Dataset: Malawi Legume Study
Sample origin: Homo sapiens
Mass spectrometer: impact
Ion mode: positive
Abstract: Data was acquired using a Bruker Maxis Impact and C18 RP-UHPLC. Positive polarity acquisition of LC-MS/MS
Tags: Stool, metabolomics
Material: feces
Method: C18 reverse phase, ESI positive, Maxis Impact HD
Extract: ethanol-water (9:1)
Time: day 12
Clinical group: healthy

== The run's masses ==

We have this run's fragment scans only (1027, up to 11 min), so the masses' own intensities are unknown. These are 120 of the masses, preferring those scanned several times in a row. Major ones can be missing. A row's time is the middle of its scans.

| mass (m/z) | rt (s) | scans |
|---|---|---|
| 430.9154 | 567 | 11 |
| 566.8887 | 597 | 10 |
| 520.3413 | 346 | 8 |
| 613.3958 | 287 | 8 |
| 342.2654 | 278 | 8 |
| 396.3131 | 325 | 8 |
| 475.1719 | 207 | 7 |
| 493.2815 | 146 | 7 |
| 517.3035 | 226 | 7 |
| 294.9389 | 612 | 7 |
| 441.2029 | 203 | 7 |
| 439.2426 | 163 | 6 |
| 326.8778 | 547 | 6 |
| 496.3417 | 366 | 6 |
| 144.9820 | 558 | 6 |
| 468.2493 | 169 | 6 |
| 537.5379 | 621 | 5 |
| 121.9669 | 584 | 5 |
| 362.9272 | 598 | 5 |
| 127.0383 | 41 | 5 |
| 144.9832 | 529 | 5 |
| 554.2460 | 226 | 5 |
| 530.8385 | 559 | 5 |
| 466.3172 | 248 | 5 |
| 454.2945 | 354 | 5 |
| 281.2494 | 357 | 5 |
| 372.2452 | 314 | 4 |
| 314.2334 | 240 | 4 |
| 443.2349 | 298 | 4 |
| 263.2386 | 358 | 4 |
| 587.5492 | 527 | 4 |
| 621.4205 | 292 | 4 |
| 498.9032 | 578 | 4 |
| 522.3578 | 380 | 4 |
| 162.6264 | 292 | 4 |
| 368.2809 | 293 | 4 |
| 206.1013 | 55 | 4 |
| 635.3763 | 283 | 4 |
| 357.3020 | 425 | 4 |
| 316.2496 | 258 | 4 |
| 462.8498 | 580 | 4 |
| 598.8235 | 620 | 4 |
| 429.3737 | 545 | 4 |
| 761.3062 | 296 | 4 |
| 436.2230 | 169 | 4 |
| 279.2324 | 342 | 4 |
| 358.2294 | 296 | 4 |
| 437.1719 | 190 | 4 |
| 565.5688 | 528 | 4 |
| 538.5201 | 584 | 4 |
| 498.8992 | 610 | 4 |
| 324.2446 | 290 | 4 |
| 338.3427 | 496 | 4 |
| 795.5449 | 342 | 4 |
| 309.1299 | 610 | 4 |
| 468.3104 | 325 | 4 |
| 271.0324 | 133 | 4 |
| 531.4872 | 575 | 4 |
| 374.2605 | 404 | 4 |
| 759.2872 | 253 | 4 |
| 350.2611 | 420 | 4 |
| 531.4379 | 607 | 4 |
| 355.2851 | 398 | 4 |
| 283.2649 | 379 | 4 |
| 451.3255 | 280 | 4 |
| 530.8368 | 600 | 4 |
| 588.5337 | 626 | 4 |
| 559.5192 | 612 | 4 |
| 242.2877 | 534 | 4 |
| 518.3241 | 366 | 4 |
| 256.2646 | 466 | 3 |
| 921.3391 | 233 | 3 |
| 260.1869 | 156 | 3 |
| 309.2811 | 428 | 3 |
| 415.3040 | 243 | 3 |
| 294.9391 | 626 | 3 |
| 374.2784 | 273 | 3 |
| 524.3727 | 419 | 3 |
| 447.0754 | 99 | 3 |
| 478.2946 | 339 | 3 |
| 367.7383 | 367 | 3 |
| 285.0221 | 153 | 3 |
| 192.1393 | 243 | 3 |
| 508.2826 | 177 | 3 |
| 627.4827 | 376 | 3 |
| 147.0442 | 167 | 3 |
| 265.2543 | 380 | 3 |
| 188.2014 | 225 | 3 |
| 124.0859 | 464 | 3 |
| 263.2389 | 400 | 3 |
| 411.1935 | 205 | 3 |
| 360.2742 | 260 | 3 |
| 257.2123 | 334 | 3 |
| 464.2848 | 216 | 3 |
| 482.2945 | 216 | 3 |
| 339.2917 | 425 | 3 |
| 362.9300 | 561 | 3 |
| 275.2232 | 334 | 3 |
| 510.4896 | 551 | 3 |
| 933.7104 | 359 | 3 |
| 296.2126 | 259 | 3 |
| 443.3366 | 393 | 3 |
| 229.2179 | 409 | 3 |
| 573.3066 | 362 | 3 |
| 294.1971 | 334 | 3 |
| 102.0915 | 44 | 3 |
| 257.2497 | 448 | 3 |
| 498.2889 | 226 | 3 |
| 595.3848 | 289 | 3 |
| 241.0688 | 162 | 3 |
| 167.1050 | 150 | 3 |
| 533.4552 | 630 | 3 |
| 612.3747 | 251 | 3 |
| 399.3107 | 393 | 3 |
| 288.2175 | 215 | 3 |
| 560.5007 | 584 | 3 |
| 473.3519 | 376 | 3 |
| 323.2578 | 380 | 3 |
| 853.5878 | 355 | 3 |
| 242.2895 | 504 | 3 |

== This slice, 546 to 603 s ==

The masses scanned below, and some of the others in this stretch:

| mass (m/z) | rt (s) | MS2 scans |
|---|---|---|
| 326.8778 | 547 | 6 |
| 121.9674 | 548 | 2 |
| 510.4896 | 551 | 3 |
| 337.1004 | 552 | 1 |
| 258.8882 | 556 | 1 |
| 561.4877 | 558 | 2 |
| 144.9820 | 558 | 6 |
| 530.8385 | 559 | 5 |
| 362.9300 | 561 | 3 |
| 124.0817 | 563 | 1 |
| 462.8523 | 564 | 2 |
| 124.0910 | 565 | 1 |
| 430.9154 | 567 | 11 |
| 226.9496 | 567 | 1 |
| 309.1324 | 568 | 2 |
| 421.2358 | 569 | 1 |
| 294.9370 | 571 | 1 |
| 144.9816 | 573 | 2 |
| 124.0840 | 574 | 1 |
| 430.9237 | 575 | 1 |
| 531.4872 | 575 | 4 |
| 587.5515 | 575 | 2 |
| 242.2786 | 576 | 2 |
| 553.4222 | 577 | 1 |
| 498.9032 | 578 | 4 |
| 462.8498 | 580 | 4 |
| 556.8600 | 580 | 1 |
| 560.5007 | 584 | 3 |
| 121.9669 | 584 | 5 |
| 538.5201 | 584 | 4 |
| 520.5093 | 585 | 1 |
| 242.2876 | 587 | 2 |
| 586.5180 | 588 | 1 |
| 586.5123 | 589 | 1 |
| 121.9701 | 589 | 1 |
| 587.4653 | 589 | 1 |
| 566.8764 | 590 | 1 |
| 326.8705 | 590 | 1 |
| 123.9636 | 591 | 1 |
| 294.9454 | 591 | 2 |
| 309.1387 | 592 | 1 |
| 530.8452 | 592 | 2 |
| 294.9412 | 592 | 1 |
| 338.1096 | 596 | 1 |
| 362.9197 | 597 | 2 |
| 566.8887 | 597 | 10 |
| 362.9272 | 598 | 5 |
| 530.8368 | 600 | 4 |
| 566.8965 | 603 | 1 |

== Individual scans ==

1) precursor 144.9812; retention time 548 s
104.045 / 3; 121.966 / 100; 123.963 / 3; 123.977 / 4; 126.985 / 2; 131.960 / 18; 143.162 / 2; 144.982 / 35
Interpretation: Likely inorganic or metal-containing ion. A better scan would help confirm this. Confidence 0.65.

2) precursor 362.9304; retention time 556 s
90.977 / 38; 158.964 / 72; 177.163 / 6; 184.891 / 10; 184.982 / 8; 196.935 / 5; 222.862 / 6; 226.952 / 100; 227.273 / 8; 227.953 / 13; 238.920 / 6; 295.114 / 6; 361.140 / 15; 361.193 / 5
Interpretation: Likely inorganic or metal-containing ion. A better scan would help confirm this. Confidence 0.74.

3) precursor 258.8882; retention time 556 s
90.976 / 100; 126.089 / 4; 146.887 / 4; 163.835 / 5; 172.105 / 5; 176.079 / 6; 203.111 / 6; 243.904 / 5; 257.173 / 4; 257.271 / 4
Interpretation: Reads as salt cluster ion (CH5O4Cl2Na3K+). A better scan would help confirm this. Confidence 0.93.

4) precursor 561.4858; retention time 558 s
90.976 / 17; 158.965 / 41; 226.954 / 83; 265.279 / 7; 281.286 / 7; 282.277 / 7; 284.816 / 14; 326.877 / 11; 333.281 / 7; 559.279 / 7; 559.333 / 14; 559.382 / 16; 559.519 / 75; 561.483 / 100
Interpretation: The ion is C34H66NaO4+. This ion alone may not settle the call. Some main peaks are unassigned, so the spectrum may be mixed.

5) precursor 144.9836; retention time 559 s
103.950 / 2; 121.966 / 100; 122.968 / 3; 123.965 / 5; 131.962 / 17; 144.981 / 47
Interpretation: Likely inorganic or metal-containing ion. Confidence 0.80.

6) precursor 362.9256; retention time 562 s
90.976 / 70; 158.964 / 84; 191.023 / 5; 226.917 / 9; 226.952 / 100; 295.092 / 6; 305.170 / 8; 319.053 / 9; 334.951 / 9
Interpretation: Likely salt cluster ion. Confidence 0.80.

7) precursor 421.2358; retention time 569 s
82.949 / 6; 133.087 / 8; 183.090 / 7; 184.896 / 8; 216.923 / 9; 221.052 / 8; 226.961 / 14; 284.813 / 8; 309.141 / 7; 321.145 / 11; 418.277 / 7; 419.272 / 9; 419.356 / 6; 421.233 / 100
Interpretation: Ion formula probably C18H39NaO7P+.

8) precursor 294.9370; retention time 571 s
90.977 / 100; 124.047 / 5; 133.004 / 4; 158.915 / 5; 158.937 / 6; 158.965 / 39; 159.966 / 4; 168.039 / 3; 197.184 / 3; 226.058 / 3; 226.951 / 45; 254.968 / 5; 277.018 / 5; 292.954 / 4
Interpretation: Likely salt cluster ion. Confidence 0.80.

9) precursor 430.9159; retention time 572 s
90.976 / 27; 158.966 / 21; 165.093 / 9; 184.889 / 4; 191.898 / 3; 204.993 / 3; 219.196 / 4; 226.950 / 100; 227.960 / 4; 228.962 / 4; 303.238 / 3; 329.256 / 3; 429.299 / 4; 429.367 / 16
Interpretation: Likely salt cluster ion. Confidence 0.80.

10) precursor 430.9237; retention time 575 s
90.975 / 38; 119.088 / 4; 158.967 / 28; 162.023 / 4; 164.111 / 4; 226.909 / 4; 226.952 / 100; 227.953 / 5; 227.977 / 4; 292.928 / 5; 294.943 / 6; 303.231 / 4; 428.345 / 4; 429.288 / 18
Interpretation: Likely inorganic or metal-containing ion. Confidence 0.80.

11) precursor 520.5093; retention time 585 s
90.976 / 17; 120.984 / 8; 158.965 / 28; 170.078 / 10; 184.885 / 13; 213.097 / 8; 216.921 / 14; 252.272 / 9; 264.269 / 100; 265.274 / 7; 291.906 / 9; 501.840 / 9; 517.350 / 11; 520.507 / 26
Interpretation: Ion formula probably C34H66NO2+. Confidence 0.87. Class: Sphingolipids.
Assigned peaks: m/z 520.507 precursor | m/z 264.269 C18H34N+ | m/z 252.272 C17H34N+

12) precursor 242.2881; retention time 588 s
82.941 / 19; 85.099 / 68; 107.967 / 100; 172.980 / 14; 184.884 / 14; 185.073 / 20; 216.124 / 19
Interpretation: Ion formula probably C16H36N+. A better scan would help confirm this.

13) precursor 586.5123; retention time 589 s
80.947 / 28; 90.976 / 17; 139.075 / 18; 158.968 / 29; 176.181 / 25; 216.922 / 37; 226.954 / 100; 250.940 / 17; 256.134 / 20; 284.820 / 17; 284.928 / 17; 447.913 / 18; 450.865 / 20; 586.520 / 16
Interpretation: Ion formula probably C36H69NNaO3+. This ion alone may not settle the call. Some main peaks are unassigned, so the spectrum may be mixed.

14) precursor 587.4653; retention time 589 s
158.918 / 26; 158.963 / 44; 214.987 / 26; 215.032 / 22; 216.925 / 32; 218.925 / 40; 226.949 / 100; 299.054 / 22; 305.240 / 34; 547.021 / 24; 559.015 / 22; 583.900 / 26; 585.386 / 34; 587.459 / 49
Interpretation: Ion formula probably C37H63O5+. A better scan would help confirm this.

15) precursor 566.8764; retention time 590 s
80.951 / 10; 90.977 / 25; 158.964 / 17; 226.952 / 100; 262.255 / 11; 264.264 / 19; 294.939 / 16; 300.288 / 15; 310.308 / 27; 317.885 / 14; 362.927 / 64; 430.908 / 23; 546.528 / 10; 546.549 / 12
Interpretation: Likely inorganic or metal-containing ion. A better scan would help confirm this. Confidence 0.61.

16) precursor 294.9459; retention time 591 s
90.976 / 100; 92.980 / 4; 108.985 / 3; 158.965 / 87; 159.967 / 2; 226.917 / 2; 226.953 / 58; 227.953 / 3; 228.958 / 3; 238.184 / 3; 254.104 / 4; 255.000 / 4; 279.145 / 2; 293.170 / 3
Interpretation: Likely inorganic or metal-containing ion. Confidence 0.80.

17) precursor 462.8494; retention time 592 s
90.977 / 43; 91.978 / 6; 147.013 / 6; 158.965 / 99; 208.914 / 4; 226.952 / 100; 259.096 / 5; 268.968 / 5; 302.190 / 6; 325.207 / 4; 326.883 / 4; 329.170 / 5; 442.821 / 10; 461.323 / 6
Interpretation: Likely inorganic or metal-containing ion. Confidence 0.80.

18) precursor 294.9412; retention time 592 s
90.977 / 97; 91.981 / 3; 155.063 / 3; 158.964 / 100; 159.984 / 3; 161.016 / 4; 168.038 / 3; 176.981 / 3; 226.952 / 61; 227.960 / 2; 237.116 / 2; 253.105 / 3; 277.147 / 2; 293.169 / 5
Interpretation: Likely salt cluster ion. Confidence 0.97.

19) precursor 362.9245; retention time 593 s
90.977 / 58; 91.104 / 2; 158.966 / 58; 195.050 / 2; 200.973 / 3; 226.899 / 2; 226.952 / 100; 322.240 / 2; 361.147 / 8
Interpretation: Likely salt cluster ion. Confidence 0.80.

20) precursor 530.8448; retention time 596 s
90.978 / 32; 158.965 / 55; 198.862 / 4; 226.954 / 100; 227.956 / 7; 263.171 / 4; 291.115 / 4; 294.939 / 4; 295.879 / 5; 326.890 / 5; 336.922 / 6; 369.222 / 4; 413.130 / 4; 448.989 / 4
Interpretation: Likely inorganic or metal-containing ion. Confidence 0.80.

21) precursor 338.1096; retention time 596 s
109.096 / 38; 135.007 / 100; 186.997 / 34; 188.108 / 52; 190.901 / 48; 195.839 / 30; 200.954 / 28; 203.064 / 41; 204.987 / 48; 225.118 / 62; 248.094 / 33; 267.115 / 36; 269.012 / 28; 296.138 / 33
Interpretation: Ion formula probably C18H18NaO5+. What was isolated is the M+1 isotope of that ion.

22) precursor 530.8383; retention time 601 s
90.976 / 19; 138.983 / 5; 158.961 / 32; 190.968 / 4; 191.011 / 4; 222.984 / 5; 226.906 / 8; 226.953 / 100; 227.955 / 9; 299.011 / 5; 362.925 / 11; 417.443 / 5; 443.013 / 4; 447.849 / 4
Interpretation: Likely inorganic or metal-containing ion. Confidence 0.80.

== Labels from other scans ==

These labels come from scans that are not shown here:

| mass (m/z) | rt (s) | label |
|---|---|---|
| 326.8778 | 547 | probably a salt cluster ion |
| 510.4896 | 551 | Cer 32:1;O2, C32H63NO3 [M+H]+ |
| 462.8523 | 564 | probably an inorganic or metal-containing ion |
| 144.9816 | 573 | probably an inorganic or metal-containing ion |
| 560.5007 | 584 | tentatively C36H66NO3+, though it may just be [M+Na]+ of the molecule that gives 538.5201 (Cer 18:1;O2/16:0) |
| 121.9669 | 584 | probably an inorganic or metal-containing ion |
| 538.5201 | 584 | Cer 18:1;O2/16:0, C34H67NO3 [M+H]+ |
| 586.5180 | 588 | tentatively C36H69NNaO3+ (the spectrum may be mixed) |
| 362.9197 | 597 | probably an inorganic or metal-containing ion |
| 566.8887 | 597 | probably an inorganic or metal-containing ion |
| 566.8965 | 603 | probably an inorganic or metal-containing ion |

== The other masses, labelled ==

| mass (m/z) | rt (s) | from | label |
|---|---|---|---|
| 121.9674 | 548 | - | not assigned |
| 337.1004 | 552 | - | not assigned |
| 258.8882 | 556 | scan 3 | probably a salt cluster ion |
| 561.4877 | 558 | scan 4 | probably C34H66NaO4+ (the spectrum may be mixed) |
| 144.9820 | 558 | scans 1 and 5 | probably an inorganic or metal-containing ion |
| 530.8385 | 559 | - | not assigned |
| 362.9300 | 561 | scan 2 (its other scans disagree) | probably an inorganic or metal-containing ion |
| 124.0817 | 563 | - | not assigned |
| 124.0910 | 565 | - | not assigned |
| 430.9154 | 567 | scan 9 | probably a salt cluster ion |
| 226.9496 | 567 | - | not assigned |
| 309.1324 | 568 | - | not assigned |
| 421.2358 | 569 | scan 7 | tentatively C18H39NaO7P+ |
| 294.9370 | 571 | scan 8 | probably a salt cluster ion |
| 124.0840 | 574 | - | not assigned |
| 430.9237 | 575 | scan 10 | probably an inorganic or metal-containing ion |
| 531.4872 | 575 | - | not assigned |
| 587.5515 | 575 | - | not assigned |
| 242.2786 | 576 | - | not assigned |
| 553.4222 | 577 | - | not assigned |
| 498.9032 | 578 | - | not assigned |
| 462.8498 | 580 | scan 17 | probably an inorganic or metal-containing ion |
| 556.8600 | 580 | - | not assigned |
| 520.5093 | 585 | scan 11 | tentatively C34H66NO2+ |
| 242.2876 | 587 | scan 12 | tentatively C16H36N+ |
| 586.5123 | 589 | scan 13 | tentatively C36H69NNaO3+ (the spectrum may be mixed) |
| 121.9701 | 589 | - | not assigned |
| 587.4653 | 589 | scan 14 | tentatively C37H63O5+ |
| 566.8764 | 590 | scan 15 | probably an inorganic or metal-containing ion |
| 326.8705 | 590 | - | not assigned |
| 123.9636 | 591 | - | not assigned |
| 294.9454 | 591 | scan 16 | probably an inorganic or metal-containing ion |
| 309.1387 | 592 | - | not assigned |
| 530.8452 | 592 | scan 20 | probably an inorganic or metal-containing ion |
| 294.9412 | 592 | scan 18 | probably a salt cluster ion |
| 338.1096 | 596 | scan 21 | perhaps an isotope peak of C18H18NaO5+ |
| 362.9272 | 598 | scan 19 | probably a salt cluster ion |
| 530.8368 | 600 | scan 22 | probably an inorganic or metal-containing ion |